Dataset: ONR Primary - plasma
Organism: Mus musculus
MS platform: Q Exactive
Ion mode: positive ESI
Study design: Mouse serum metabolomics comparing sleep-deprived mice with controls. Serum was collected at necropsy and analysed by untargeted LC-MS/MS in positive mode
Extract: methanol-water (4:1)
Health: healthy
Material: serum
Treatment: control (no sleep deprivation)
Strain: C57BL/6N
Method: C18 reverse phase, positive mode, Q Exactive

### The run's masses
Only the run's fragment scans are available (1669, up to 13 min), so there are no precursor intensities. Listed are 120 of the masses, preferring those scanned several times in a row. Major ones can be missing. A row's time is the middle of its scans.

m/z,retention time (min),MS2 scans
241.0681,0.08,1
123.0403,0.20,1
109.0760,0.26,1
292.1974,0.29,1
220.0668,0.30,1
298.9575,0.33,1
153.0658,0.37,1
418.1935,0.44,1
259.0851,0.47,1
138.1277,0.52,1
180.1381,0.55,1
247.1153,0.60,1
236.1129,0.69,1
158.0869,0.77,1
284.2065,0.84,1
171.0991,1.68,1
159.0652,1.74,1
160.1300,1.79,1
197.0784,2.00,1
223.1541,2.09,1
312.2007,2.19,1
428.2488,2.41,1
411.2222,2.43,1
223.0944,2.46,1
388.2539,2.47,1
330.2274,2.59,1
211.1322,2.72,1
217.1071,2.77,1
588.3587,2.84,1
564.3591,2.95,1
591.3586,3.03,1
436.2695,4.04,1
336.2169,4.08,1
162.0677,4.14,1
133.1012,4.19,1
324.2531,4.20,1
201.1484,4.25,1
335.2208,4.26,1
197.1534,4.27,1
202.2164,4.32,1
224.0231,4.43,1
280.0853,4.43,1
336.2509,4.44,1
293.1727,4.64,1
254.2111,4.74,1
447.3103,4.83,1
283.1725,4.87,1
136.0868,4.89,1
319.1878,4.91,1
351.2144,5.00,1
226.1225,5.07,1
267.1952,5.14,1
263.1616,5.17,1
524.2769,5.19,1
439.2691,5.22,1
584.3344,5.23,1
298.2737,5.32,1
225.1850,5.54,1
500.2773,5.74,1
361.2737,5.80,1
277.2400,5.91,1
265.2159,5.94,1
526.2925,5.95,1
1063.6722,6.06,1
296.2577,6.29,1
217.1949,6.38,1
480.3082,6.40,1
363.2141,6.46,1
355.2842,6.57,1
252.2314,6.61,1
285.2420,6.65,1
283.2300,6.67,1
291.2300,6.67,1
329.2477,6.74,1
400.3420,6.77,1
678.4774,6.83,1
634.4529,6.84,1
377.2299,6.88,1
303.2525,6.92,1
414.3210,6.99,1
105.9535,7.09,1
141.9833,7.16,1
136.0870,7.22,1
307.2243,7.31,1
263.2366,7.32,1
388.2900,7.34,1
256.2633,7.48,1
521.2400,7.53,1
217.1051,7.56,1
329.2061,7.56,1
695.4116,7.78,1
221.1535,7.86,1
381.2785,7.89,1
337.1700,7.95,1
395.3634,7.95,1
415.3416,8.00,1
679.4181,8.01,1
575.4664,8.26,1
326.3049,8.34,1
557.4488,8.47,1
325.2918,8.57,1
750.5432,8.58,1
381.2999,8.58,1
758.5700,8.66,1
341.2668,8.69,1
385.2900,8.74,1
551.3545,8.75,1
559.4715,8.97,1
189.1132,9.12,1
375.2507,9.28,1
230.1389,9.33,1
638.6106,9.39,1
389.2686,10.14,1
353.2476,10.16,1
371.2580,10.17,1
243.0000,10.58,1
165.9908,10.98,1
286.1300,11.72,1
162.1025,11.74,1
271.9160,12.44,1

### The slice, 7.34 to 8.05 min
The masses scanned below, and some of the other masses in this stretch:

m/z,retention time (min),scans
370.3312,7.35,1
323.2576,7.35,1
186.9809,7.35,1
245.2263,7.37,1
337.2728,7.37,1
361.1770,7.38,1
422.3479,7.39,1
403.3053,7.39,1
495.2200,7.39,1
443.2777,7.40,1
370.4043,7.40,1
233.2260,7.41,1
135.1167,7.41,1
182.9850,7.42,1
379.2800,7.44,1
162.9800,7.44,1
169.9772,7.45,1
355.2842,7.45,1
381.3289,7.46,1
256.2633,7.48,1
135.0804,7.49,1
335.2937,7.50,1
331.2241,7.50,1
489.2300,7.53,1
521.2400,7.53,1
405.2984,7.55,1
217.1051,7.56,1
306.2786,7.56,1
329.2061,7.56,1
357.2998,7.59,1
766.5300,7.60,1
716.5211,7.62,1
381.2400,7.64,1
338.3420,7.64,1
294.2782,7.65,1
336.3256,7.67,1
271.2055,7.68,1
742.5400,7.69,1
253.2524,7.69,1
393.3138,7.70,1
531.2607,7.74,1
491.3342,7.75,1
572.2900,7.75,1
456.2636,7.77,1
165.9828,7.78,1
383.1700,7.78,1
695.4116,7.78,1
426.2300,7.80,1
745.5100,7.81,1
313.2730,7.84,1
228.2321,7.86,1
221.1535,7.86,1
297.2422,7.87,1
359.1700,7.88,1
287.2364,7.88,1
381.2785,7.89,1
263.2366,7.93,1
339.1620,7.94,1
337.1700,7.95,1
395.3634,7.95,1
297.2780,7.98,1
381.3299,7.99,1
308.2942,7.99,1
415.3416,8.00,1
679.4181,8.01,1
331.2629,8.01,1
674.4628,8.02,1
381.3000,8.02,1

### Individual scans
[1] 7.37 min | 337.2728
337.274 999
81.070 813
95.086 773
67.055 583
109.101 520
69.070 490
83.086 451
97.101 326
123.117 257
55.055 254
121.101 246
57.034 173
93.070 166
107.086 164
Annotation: Lipid MG 18:2 (C21H38O4, [M+H-H2O]+); chains and positions are not fixed. Estimated probability 0.91.
Peak formulas, by exact mass: 55.055: C4H7+ | 57.034: C3H5O+ | 67.055: C5H7+ | 69.070: C5H9+ | 81.070: C6H9+ | 83.086: C6H11+ | 93.070: C7H9+ | 95.086: C7H11+ | 97.101: C7H13+ | 107.086: C8H11+ | 109.101: C8H13+ | 121.101: C9H13+ | 123.117: C9H15+ | 337.274: precursor

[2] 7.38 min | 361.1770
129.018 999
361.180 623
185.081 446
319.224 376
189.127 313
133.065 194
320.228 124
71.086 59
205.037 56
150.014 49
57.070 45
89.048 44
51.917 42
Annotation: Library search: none. Formula: undetermined. By mass alone: 129.018 C5H5O4+, 71.086 C5H11+.

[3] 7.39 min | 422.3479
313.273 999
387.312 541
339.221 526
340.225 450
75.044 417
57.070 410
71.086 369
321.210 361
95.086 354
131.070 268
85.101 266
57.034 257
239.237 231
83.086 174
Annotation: Tentatively [3-(2,3-dihydroxypropoxy)-2-hydroxypropyl] hexadecanoate, CCCCCCCCCCCCCCCC(=O)OCC(O)COCC(O)CO or a related isomer (C22H44O6, [M+NH4]+). Estimated probability 0.51. Likely class: Glycerolipids.
Peak formulas, by exact mass: 57.034: C3H5O+ | 57.070: C4H9+ | 71.086: C5H11+ | 75.044: C3H7O2+ | 83.086: C6H11+ | 85.101: C6H13+ | 95.086: C7H11+ | 131.070: C6H11O3+ | 313.273: C19H37O3+ | 387.312: C22H43O5+ (loss of H2O + NH3)
Ranked candidates for C22H44O6 [M+NH4]+: [3-(2,3-dihydroxypropoxy)-2-hydroxypropyl] hexadecanoate, CCCCCCCCCCCCCCCC(=O)OCC(O)COCC(O)CO: 35% | [2-(2,3-dihydroxypropoxy)-3-hydroxypropyl] hexadecanoate, CCCCCCCCCCCCCCCC(=O)OCC(CO)OCC(O)CO: 8% | other: 57%

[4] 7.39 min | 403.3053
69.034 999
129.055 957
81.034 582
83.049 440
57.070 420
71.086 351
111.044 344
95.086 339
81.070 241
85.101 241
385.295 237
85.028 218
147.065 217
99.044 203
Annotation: Tentatively Span 40, CCCCCCCCCCCCCCCC(=O)OCC(O)C1OCC(O)C1O or a related isomer (C22H42O6, [M+H]+). Estimated probability 0.66. Likely class: Fatty Acyls.
Peak formulas, by exact mass: 57.070: C4H9+ | 69.034: C4H5O+ | 71.086: C5H11+ | 81.034: C5H5O+ | 81.070: C6H9+ | 83.049: C5H7O+ | 85.028: C4H5O2+ | 85.101: C6H13+ | 95.086: C7H11+ | 99.044: C5H7O2+ | 111.044: C6H7O2+ | 129.055: C6H9O3+ | 147.065: C6H11O4+ | 385.295: C22H41O5+ (loss of H2O)

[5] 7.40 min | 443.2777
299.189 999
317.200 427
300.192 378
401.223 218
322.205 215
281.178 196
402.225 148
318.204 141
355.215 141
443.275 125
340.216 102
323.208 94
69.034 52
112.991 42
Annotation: Appears at about the same time as scan 3, and the two masses fit one molecule, C22H44O6, as [M+NH4]+ there and [M+K]+ here. The ion is then C22H44KO6+.

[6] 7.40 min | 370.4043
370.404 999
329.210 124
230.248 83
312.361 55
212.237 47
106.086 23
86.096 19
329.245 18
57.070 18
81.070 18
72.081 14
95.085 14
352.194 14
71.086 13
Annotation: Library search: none. Formula: undetermined. By mass alone: 106.086 C4H12NO2+, 95.085 C7H11+, 86.096 C5H12N+, 81.070 C6H9+, 72.081 C4H10N+, 71.086 C5H11+, 57.070 C4H9+. Commonly read as 86.096 (leucine or isoleucine immonium), though other structures fit.

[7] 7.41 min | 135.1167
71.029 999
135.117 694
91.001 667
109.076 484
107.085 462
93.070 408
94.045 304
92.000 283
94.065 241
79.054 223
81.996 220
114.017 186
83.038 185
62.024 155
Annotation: The ion is C10H15+. May be an in-source fragment. Much of the strong signal is not assigned to this ion.

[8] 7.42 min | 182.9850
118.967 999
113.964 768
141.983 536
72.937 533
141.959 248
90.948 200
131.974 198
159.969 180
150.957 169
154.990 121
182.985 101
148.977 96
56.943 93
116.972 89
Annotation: Likely inorganic or metal-containing ion. Estimated probability 0.80.

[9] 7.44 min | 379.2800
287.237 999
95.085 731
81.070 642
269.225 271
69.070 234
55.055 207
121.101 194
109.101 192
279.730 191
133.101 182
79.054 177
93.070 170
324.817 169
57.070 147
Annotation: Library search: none. Formula: undetermined. By mass alone: 133.101 C10H13+, 121.101 C9H13+, 109.101 C8H13+, 95.085 C7H11+, 93.070 C7H9+, 81.070 C6H9+, 79.054 C6H7+, 69.070 C5H9+, 57.070 C4H9+, 55.055 C4H7+.

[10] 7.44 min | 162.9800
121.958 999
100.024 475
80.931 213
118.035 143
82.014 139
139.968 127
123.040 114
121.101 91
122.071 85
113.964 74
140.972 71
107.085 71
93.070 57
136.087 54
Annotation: Likely inorganic or metal-containing ion. This scan alone may not settle the call. Estimated probability 0.78.

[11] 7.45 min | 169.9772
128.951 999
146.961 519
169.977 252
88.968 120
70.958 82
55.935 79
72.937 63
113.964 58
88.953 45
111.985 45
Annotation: Likely inorganic or metal-containing ion. Estimated probability 0.80.

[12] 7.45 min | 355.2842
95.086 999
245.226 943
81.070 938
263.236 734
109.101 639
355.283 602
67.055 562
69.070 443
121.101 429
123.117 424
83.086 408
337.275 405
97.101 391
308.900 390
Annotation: Appears at about the same time as scan 1, and together they fit one molecule, C21H38O4, as [M+H-H2O]+ there and [M+H]+ here. The ion is then C21H39O4+.
Peak formulas, by exact mass: 67.055: C5H7+ | 69.070: C5H9+ | 81.070: C6H9+ | 83.086: C6H11+ | 95.086: C7H11+ | 97.101: C7H13+ | 109.101: C8H13+ | 121.101: C9H13+ | 123.117: C9H15+ | 245.226: C18H29+ | 263.236: C18H31O+ (loss of C3H8O3) | 337.275: C21H37O3+ (loss of H2O) | 355.283: precursor

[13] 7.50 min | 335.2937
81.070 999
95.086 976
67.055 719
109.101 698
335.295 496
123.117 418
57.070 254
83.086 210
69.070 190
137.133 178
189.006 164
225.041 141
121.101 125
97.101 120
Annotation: The ion is C22H39O2+. Estimated probability 1.00. Likely class: Fatty Acyls.
Peak formulas, by exact mass: 57.070: C4H9+ | 67.055: C5H7+ | 69.070: C5H9+ | 81.070: C6H9+ | 83.086: C6H11+ | 95.086: C7H11+ | 97.101: C7H13+ | 109.101: C8H13+ | 121.101: C9H13+ | 123.117: C9H15+ | 137.133: C10H17+ | 335.295: precursor

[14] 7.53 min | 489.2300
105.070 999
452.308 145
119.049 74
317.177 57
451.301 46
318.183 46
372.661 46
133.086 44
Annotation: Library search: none. Ranked ion formulas (unconfirmed): C27H37O6S+ 0.17; C21H38NaO11+ 0.17. By mass alone: 105.070 C8H9+.

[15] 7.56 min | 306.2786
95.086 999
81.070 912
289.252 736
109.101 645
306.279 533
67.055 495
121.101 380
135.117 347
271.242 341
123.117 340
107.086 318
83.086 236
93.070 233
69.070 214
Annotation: The ion is C20H36NO+. Estimated probability 0.99.
Peak formulas, by exact mass: 67.055: C5H7+ | 69.070: C5H9+ | 81.070: C6H9+ | 83.086: C6H11+ | 93.070: C7H9+ | 95.086: C7H11+ | 107.086: C8H11+ | 109.101: C8H13+ | 121.101: C9H13+ | 123.117: C9H15+ | 135.117: C10H15+ | 271.242: C20H31+ (loss of H2O + NH3) | 289.252: C20H33O+ (loss of NH3) | 306.279: precursor

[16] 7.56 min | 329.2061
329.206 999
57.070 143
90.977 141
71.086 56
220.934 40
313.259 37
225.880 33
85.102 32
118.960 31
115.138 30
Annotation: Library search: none. Formula: undetermined. By mass alone: 85.102 C6H13+, 71.086 C5H11+, 57.070 C4H9+.

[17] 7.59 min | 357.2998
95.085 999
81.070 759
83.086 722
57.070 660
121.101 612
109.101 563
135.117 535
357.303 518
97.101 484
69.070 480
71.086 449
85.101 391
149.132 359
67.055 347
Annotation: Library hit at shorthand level: MG 18:1 | C21H40O4 | [M+H]+. Double-bond position and branching are not determined.
Peak formulas, by exact mass: 57.070: C4H9+ | 67.055: C5H7+ | 69.070: C5H9+ | 71.086: C5H11+ | 81.070: C6H9+ | 83.086: C6H11+ | 85.101: C6H13+ | 95.085: C7H11+ | 97.101: C7H13+ | 109.101: C8H13+ | 121.101: C9H13+ | 135.117: C10H15+ | 149.132: C11H17+ | 357.303: precursor

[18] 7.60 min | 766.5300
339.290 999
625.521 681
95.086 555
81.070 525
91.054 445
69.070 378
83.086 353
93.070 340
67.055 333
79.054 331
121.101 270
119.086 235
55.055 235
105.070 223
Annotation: Best ion formula, uncertain: C39H76NO13+. The call may need more than this one scan. Estimated probability 0.59.
Peak formulas, by exact mass: 55.055: C4H7+ | 67.055: C5H7+ | 69.070: C5H9+ | 79.054: C6H7+ | 81.070: C6H9+ | 83.086: C6H11+ | 91.054: C7H7+ | 93.070: C7H9+ | 95.086: C7H11+ | 105.070: C8H9+ | 119.086: C9H11+ | 121.101: C9H13+ | 339.290: C21H39O3+
Ranked candidates for C39H72O13 [M+NH4]+: CCCCCCCCCc1ccc(OCCOCCOCCOCCOCCOCCOCCOCCOCCOCCOCCOCCO)cc1: 25% | other: 75%

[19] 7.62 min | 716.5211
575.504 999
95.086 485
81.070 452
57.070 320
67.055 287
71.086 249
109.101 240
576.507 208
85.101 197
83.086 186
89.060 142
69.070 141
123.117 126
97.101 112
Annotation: Level 3: PE 34:2 | C39H74NO8P | [M+H]+.
Peak formulas, by exact mass: 57.070: C4H9+ | 67.055: C5H7+ | 69.070: C5H9+ | 71.086: C5H11+ | 81.070: C6H9+ | 83.086: C6H11+ | 85.101: C6H13+ | 95.086: C7H11+ | 97.101: C7H13+ | 109.101: C8H13+ | 123.117: C9H15+ | 575.504: C37H67O4+

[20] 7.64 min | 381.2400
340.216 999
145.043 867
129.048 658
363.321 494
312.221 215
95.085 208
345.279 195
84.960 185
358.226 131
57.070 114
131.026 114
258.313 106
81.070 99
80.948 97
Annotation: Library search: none. Formula: undetermined. By mass alone: 95.085 C7H11+, 81.070 C6H9+, 57.070 C4H9+.

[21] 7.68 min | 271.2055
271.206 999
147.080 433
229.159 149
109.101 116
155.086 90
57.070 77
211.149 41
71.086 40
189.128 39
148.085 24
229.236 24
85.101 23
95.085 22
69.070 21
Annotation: The ion is C19H27O+. Estimated probability 0.99.
Peak formulas, by exact mass: 57.070: C4H9+ | 69.070: C5H9+ | 71.086: C5H11+ | 85.101: C6H13+ | 95.085: C7H11+ | 109.101: C8H13+ | 147.080: C10H11O+ | 155.086: C12H11+ | 189.128: C13H17O+ (loss of C6H10) | 211.149: C16H19+ (loss of C3H8O) | 229.159: C16H21O+ (loss of C3H6) | 271.206: precursor

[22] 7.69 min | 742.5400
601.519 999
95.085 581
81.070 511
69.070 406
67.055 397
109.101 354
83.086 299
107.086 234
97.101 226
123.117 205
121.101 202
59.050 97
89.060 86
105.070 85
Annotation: Fragments are those of a phosphatidylethanolamine. Mass fits PE 36:3, C41H76NO8P, as [M+H]+. Sum composition; the individual chains are not resolved.
Peak formulas, by exact mass: 59.050: C3H7O+ | 67.055: C5H7+ | 69.070: C5H9+ | 81.070: C6H9+ | 83.086: C6H11+ | 95.085: C7H11+ | 97.101: C7H13+ | 105.070: C8H9+ | 107.086: C8H11+ | 109.101: C8H13+ | 121.101: C9H13+ | 123.117: C9H15+ | 601.519: C39H69O4+

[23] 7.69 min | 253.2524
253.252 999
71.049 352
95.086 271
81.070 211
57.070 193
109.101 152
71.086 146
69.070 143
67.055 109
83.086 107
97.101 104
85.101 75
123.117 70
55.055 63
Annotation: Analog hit: stearic acid | CCCCCCCCCCCCCCCCCC(=O)O | [M+H-H2O]+ | delta -14.0157 | -CH2. Ion formula C17H33O+. Treat the relationship as a lead only.
Peak formulas, by exact mass: 55.055: C4H7+ | 57.070: C4H9+ | 67.055: C5H7+ | 69.070: C5H9+ | 71.049: C4H7O+ | 71.086: C5H11+ | 81.070: C6H9+ | 83.086: C6H11+ | 85.101: C6H13+ | 95.086: C7H11+ | 97.101: C7H13+ | 109.101: C8H13+ | 123.117: C9H15+ | 253.252: precursor

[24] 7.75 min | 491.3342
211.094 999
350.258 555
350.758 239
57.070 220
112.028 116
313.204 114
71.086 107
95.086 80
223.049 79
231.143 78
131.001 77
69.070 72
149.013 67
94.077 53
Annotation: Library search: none. Formula: undetermined. By mass alone: 95.086 C7H11+, 71.086 C5H11+, 69.070 C5H9+, 57.070 C4H9+.

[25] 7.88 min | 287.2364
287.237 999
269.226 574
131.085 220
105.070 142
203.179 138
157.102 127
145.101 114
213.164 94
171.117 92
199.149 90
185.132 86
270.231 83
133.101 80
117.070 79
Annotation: The ion is C20H31O+. Estimated probability 1.00.
Peak formulas, by exact mass: 105.070: C8H9+ | 117.070: C9H9+ | 131.085: C10H11+ | 133.101: C10H13+ | 145.101: C11H13+ | 157.102: C12H13+ | 171.117: C13H15+ | 185.132: C14H17+ | 199.149: C15H19+ (loss of C5H12O) | 203.179: C15H23+ (loss of C5H8O) | 213.164: C16H21+ (loss of C4H10O) | 269.226: C20H29+ (loss of H2O) | 287.237: precursor

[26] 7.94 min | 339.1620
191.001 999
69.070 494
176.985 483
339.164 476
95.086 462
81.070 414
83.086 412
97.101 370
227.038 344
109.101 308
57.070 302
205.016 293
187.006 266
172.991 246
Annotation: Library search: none. Formula: undetermined. By mass alone: 109.101 C8H13+, 97.101 C7H13+, 95.086 C7H11+, 83.086 C6H11+, 81.070 C6H9+, 69.070 C5H9+, 57.070 C4H9+.

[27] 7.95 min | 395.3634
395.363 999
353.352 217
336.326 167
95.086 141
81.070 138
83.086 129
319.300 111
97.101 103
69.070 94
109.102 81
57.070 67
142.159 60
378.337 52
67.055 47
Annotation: Best ion formula, uncertain: C24H47N2O2+. Estimated probability 0.78.
Peak formulas, by exact mass: 57.070: C4H9+ | 67.055: C5H7+ | 69.070: C5H9+ | 81.070: C6H9+ | 83.086: C6H11+ | 95.086: C7H11+ | 97.101: C7H13+ | 109.102: C8H13+ | 142.159: C9H20N+ | 319.300: C22H39O+ (loss of C2H8N2O) | 336.326: C22H42NO+ (loss of C2H5NO) | 353.352: C22H45N2O+ (loss of C2H2O) | 378.337: C24H44NO2+ (loss of NH3) | 395.363: precursor

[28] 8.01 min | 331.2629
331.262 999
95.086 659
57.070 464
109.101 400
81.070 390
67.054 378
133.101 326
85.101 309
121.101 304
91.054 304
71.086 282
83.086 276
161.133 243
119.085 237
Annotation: The ion is C22H35O2+. Estimated probability 0.99.
Peak formulas, by exact mass: 57.070: C4H9+ | 67.054: C5H7+ | 71.086: C5H11+ | 81.070: C6H9+ | 83.086: C6H11+ | 85.101: C6H13+ | 91.054: C7H7+ | 95.086: C7H11+ | 109.101: C8H13+ | 119.085: C9H11+ | 121.101: C9H13+ | 133.101: C10H13+ | 161.133: C12H17+ | 331.262: precursor

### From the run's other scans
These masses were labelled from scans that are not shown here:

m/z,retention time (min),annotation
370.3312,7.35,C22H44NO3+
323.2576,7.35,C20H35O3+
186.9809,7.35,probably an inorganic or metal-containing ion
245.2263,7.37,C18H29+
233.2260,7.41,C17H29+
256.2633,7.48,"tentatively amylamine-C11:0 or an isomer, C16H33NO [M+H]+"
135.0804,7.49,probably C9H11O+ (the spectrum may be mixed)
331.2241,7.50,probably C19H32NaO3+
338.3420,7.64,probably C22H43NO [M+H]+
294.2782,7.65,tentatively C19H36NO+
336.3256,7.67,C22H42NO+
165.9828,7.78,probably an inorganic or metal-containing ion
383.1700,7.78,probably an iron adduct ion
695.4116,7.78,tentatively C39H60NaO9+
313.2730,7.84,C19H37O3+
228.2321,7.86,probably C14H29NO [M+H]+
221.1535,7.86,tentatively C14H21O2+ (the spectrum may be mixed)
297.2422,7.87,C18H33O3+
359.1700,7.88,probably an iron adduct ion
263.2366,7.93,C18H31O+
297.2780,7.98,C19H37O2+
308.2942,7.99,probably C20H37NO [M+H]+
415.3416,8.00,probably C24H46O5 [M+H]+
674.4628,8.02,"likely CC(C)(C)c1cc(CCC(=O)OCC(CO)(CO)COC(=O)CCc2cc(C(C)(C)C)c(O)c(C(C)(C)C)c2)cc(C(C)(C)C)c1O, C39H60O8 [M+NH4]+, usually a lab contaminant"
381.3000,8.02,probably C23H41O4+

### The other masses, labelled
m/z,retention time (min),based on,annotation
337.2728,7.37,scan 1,"MG 18:2, C21H38O4 [M+H-H2O]+"
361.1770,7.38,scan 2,not assigned
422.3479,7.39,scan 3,"tentatively [3-(2,3-dihydroxypropoxy)-2-hydroxypropyl] hexadecanoate or an isomer, C22H44O6 [M+NH4]+, usually a lab contaminant"
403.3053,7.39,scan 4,"tentatively Span 40 or an isomer, C22H42O6 [M+H]+, usually a lab contaminant"
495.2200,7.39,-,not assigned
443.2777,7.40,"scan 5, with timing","probably [M+K]+ of the molecule that gives 422.3479 (C22H44O6), usually a lab contaminant"
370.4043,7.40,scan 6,not assigned
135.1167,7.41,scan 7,probably C10H15+ (the spectrum may be mixed)
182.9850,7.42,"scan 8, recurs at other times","probably an inorganic or metal-containing ion (perhaps background, or a peak's tail)"
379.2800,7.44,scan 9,not assigned
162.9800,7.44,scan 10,probably an inorganic or metal-containing ion
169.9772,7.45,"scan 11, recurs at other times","probably an inorganic or metal-containing ion (perhaps background, or a peak's tail)"
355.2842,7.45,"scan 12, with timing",probably [M+H]+ of the molecule that gives 337.2728 (MG 18:2)
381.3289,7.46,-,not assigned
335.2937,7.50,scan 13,C22H39O2+
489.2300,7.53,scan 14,not assigned
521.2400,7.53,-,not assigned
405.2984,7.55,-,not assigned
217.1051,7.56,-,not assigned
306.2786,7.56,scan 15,C20H36NO+
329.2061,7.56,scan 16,not assigned
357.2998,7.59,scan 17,"putatively MG 18:1, C21H40O4 [M+H]+"
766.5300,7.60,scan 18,tentatively C39H76NO13+
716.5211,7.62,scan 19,"PE 34:2, C39H74NO8P [M+H]+"
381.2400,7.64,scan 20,not assigned
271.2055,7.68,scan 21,C19H27O+
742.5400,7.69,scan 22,"PE 36:3, C41H76NO8P [M+H]+"
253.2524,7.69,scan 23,C17H33O+
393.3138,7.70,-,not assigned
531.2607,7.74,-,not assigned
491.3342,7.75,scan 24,not assigned
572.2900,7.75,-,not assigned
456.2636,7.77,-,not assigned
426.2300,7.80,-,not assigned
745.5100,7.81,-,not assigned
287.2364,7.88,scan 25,C20H31O+
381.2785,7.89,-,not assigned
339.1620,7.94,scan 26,not assigned
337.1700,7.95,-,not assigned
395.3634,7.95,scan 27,tentatively C24H47N2O2+
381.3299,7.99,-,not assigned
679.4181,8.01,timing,"probably [M+Na]+ of the molecule that gives 674.4628 (C39H60O8), usually a lab contaminant"
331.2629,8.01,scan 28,C22H35O2+

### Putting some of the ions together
- At 7.37 min, 2 masses probably come from one molecule, MG 18:2 (C21H38O4): 337.2728 [M+H-H2O]+ and 355.2842 [M+H]+.
- At 7.39 min, 2 masses probably come from one molecule, tentatively [3-(2,3-dihydroxypropoxy)-2-hydroxypropyl] hexadecanoate or an isomer (C22H44O6), usually a lab contaminant: 422.3479 [M+NH4]+ and 443.2777 [M+K]+.
- At 8.02 min, 2 masses probably come from one molecule, likely CC(C)(C)c1cc(CCC(=O)OCC(CO)(CO)COC(=O)CCc2cc(C(C)(C)C)c(O)c(C(C)(C)C)c2)cc(C(C)(C)C)c1O (C39H60O8), usually a lab contaminant: 674.4628 [M+NH4]+ and 679.4181 [M+Na]+.